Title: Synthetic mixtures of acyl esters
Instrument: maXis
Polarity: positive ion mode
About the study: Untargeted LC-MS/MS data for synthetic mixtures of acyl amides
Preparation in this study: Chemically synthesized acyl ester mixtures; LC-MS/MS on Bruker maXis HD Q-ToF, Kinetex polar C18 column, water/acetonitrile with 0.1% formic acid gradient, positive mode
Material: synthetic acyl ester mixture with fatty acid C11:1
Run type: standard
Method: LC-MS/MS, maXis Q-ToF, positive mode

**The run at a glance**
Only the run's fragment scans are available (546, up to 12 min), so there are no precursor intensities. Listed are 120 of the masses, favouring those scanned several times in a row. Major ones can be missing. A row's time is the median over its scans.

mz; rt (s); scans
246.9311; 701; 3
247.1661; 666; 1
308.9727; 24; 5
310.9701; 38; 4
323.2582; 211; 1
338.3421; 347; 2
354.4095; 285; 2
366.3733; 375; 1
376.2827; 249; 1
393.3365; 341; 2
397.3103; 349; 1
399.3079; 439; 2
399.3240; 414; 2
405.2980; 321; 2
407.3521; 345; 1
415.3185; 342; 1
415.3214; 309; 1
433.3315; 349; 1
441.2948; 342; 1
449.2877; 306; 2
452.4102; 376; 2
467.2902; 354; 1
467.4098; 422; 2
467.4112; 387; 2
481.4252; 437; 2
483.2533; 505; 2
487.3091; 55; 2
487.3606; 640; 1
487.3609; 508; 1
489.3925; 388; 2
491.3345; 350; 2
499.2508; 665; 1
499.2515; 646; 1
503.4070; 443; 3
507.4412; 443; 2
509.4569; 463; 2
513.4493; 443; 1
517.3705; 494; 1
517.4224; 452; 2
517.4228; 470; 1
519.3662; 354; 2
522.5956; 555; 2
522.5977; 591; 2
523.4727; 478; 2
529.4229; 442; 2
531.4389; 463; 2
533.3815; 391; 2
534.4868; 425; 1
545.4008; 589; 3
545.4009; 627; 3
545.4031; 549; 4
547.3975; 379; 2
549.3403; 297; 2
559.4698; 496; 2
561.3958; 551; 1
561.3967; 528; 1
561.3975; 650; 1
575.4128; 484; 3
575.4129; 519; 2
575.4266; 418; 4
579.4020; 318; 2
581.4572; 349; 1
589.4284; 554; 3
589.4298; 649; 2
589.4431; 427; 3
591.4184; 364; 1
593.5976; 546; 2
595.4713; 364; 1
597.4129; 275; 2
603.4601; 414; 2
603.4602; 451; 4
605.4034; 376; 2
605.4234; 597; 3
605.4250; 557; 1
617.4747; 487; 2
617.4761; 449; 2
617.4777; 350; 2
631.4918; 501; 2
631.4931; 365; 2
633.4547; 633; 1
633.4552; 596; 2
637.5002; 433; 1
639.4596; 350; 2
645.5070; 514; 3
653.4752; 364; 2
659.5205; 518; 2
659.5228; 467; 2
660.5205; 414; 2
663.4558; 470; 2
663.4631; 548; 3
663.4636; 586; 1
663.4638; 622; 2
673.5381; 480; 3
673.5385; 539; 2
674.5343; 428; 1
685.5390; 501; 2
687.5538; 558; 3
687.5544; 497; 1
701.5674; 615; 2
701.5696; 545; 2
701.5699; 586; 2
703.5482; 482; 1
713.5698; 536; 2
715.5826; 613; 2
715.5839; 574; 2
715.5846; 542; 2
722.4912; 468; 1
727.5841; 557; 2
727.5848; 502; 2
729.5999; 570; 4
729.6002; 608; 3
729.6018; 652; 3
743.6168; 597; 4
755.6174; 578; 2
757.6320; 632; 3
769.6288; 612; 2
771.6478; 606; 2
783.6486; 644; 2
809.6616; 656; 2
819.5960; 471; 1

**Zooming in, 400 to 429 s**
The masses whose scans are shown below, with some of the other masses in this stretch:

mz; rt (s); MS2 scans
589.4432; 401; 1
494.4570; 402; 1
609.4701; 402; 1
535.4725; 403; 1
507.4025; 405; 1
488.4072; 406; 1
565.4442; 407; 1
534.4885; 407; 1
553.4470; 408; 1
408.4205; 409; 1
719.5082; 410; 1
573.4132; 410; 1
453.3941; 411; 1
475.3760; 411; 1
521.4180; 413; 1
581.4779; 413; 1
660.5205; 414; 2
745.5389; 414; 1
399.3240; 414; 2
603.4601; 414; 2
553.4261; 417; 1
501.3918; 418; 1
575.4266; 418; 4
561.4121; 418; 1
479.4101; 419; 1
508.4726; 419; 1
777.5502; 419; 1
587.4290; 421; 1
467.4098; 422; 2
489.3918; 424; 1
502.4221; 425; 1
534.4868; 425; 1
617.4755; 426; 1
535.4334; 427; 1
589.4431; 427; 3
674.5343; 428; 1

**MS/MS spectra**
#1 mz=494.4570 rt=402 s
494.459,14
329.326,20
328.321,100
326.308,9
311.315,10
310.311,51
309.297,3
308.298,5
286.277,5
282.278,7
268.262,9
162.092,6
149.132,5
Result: Best ion formula, uncertain: C31H60NO3+.

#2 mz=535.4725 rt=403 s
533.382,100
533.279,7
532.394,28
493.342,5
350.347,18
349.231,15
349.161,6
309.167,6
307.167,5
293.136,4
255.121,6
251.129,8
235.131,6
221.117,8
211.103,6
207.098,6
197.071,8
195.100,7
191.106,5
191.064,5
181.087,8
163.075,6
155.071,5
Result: Best ion formula, uncertain: C34H63O4+. A better scan would help confirm this. Some main peaks are unassigned, so the spectrum may be mixed.

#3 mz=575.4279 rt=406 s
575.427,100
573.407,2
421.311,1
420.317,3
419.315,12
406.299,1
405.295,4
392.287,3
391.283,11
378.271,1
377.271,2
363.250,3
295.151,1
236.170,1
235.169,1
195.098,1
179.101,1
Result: Best ion formula, uncertain: C33H60NaO6+. Another ion of the same compound would help confirm this.
Fragment ions:
  195.098: C9H16NaO3+
  235.169: C15H23O2+
  295.151: C14H24NaO5+
  363.250: C20H36NaO4+
  391.283: C24H39O4+
  419.315: C26H43O4+
  575.427: precursor

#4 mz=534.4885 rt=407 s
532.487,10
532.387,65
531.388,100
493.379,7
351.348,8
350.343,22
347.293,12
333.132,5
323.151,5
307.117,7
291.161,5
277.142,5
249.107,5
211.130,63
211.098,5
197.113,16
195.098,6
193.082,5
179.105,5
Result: The ion is C34H64NO3+. A better scan would help confirm this. Some main peaks are unassigned, so the spectrum may be mixed.

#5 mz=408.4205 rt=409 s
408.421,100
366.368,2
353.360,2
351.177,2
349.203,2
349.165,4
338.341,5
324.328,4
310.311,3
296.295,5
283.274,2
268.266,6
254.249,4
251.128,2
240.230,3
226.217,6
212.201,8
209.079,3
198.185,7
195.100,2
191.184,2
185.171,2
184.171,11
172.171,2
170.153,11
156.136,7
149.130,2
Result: Best ion formula, uncertain: C27H54NO+. A better scan would help confirm this.

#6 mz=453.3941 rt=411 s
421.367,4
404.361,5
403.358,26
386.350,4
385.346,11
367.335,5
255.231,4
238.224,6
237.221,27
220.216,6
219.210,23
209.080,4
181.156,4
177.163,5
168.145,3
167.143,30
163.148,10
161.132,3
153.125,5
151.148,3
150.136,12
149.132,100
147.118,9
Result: Likely formula C28H52O4 ([M+H]+, ion C28H53O4+).
Fragment ions:
  149.132: C11H17+
  163.148: C12H19+
  167.143: C11H19O+
  177.163: C13H21+
  219.210: C16H27+
  237.221: C16H29O+
  255.231: C16H31O2+
  367.335: C27H43+
  385.346: C27H45O+
  421.367: C27H49O3+ loss of CH4O

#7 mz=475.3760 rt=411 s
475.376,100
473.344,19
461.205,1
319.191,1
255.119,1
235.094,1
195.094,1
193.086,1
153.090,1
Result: Comes out with scan 6, and together they fit one molecule, C28H52O4, as [M+H]+ there and [M+Na]+ here. That would make the ion C28H52NaO4+.

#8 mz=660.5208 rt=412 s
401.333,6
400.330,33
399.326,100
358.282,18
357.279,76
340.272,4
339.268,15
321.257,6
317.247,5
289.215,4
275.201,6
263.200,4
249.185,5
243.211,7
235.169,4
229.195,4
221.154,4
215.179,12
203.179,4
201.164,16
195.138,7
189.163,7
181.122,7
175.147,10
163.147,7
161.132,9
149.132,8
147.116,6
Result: Best ion formula, uncertain: C40H70NO6+.

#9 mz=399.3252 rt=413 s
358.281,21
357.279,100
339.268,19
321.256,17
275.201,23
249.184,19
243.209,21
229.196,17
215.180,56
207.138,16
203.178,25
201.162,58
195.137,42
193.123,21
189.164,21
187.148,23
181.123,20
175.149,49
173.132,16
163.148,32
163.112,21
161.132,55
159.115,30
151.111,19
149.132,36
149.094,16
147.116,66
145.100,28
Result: Best ion formula, uncertain: C27H43O2+.
Fragment ions:
  145.100: C11H13+
  147.116: C11H15+
  149.132: C11H17+
  151.111: C10H15O+
  161.132: C12H17+
  163.112: C11H15O+
  163.148: C12H19+
  173.132: C13H17+
  175.149: C13H19+
  181.123: C11H17O2+
  187.148: C14H19+
  189.164: C14H21+
  193.123: C12H17O2+
  195.137: C12H19O2+
  201.162: C15H21+
  203.178: C15H23+
  207.138: C13H19O2+
  215.180: C16H23+
  249.184: C16H25O2+
  321.256: C24H33+
  339.268: C24H35O+ loss of C3H8O
  357.279: C24H37O2+ loss of C3H6
Candidates for C27H46O4 [M+H-2H2O]+, with the chance of each:
  CC(C)OC(=O)CCC(C)C1CCC2C3C(O)CC4CC(O)CCC4(C)C3CCC12C 0.08
  CC(C)OC(=O)CCC(C)C1CCC2C3CC(O)C4CC(O)CCC4(C)C3CCC12C (in silico) 0.06
  CC(C)OC1CC2CC(O)CCC2(C)C2CCC3(C)C(C(C)CCC(=O)O)CCC3C12 0.05
  CC(C)OC1CCC2(C)C(C1)CC(O)C1C2CCC2(C)C(C(C)CCC(=O)O)CCC12 0.04
  something else 0.77

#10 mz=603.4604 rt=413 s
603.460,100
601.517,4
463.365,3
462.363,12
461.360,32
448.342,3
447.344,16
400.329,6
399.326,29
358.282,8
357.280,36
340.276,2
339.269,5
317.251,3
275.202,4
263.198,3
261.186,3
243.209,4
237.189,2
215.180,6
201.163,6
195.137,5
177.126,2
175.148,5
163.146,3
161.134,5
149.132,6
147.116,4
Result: Low-mass fragments fit 149.132 C11H17+, 147.116 C11H15+.

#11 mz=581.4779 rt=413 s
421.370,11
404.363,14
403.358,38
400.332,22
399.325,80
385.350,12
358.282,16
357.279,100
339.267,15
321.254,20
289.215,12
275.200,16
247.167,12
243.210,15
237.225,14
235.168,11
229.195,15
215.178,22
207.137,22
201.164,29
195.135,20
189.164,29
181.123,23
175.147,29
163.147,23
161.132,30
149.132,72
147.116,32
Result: Best ion formula, uncertain: C35H65O6+. Another ion of the same compound would help confirm this.

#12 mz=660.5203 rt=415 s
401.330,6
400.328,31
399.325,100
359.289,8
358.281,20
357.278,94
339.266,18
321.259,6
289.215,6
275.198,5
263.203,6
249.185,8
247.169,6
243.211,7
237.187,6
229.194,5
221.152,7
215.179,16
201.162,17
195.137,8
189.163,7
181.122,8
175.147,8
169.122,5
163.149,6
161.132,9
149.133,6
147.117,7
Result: Best ion formula, uncertain: C40H70NO6+.
Fragment ions:
  147.117: C11H15+
  149.133: C11H17+
  161.132: C12H17+
  163.149: C12H19+
  169.122: C10H17O2+
  175.147: C13H19+
  181.122: C11H17O2+
  189.163: C14H21+
  195.137: C12H19O2+
  215.179: C16H23+
  229.194: C17H25+
  243.211: C18H27+
  247.169: C16H23O2+
  289.215: C19H29O2+
  357.278: C24H37O2+
  399.325: C27H43O2+

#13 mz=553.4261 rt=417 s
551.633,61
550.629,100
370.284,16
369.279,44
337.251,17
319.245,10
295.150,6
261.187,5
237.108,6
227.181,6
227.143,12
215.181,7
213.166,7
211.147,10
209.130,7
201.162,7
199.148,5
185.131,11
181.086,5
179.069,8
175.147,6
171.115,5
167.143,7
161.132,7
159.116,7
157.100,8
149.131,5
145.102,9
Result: Low-mass fragments fit 161.132 C12H17+, 157.100 C12H13+.

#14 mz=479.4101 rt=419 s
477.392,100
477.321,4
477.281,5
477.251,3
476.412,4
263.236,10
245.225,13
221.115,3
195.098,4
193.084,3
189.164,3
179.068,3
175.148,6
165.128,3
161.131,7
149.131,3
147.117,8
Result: Best ion formula, uncertain: C30H55O4+.

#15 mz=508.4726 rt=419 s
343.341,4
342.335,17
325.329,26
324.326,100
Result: Best ion formula, uncertain: C32H62NO3+. A better scan would help confirm this.

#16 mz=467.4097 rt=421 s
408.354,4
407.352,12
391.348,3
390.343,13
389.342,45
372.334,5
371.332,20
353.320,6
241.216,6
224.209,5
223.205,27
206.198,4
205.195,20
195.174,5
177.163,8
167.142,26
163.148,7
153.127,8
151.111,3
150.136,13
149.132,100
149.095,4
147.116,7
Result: Likely formula C29H54O4 ([M+H]+, ion C29H55O4+).
Fragment ions:
  147.116: C11H15+
  149.095: C10H13O+
  149.132: C11H17+
  153.127: C10H17O+
  163.148: C12H19+
  167.142: C11H19O+
  177.163: C13H21+
  195.174: C13H23O+
  205.195: C15H25+
  223.205: C15H27O+
  241.216: C15H29O2+
  353.320: C26H41+
Candidates for C29H54O4 [M+H]+, with the chance of each:
  3-[(Z)-pentadec-10-enoyl]oxytetradecanoic acid, CCCCC=CCCCCCCCCC(=O)OC(CCCCCCCCCCC)CC(=O)O 0.08
  C=CCCCCCCCCC(=O)OC(CCCCCCCCCCCCCCCC)C(=O)O (in silico) 0.05
  3-tridec-12-enoyloxyhexadecanoic acid, C=CCCCCCCCCCCC(=O)OC(CCCCCCCCCCCCC)CC(=O)O 0.05
  3-[(Z)-tetradec-9-enoyl]oxypentadecanoic acid, CCCCC=CCCCCCCCC(=O)OC(CCCCCCCCCCCC)CC(=O)O 0.05
  C=CCCCCCCCCC(=O)OC(CCCCCCCCCCCCCCC)CC(=O)O (in silico) 0.03
  something else 0.74

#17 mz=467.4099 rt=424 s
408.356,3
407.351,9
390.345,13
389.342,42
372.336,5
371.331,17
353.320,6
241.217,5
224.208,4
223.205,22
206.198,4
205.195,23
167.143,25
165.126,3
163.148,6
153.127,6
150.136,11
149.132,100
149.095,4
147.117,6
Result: Likely formula C29H54O4 ([M+H]+, ion C29H55O4+).
Fragment ions:
  147.117: C11H15+
  149.095: C10H13O+
  149.132: C11H17+
  153.127: C10H17O+
  163.148: C12H19+
  167.143: C11H19O+
  205.195: C15H25+
  223.205: C15H27O+
  353.320: C26H41+
  371.331: C26H43O+
  407.351: C26H47O3+ loss of C3H8O
Candidates for C29H54O4 [M+H]+, with the chance of each:
  3-[(Z)-pentadec-10-enoyl]oxytetradecanoic acid, CCCCC=CCCCCCCCCC(=O)OC(CCCCCCCCCCC)CC(=O)O 0.08
  C=CCCCCCCCCC(=O)OC(CCCCCCCCCCCCCCCC)C(=O)O (in silico) 0.05
  3-tridec-12-enoyloxyhexadecanoic acid, C=CCCCCCCCCCCC(=O)OC(CCCCCCCCCCCCC)CC(=O)O 0.05
  3-[(Z)-tetradec-9-enoyl]oxypentadecanoic acid, CCCCC=CCCCCCCCC(=O)OC(CCCCCCCCCCCC)CC(=O)O 0.05
  C=CCCCCCCCCC(=O)OC(CCCCCCCCCCCCCCC)CC(=O)O (in silico) 0.03
  something else 0.74

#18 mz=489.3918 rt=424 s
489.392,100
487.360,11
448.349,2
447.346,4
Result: Comes out with scan 16, and the two masses fit one molecule, C29H54O4, as [M+H]+ there and [M+Na]+ here. That would make the ion C29H54NaO4+.

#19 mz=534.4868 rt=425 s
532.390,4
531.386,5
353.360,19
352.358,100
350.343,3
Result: Candidate ion formulas, none certain: C34H64NO3+, score 0.39.

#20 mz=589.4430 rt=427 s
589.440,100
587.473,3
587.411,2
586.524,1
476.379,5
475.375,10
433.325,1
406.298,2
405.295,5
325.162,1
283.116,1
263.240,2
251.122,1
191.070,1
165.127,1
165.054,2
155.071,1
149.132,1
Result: Low-mass fragments fit 165.127 C11H17O+, 149.132 C11H17+.

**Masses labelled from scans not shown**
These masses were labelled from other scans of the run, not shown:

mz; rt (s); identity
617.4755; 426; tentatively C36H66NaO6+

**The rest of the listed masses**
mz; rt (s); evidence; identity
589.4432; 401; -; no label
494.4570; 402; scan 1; tentatively C31H60NO3+
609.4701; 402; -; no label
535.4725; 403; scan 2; tentatively C34H63O4+ (the spectrum may be mixed)
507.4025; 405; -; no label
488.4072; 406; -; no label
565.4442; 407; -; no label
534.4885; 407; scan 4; probably C34H64NO3+ (the spectrum may be mixed)
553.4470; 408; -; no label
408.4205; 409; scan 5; tentatively C27H54NO+
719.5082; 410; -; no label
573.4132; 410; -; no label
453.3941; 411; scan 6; probably C28H52O4 [M+H]+
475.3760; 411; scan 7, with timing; probably [M+Na]+ of the molecule that gives 453.3941 (C28H52O4)
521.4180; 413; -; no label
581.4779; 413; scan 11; tentatively C35H65O6+
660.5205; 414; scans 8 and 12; tentatively C40H70NO6+
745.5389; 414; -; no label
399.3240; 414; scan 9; tentatively C27H43O2+
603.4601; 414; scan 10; no label
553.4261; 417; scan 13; no label
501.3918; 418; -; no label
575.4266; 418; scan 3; tentatively C33H60NaO6+
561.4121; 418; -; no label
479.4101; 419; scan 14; tentatively C30H55O4+
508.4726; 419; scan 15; tentatively C32H62NO3+
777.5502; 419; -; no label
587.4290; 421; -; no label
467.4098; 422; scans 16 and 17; probably C29H54O4 [M+H]+
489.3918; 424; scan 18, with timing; probably [M+Na]+ of the molecule that gives 467.4098 (C29H54O4)
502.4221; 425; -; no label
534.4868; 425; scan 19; no label
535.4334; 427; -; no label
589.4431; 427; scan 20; no label
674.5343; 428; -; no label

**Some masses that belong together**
- At 411 s, 2 masses probably come from one molecule, C28H52O4: 453.3941 [M+H]+ and 475.3760 [M+Na]+.
- At 422 s, 2 masses probably come from one molecule, C29H54O4: 467.4098 [M+H]+ and 489.3918 [M+Na]+.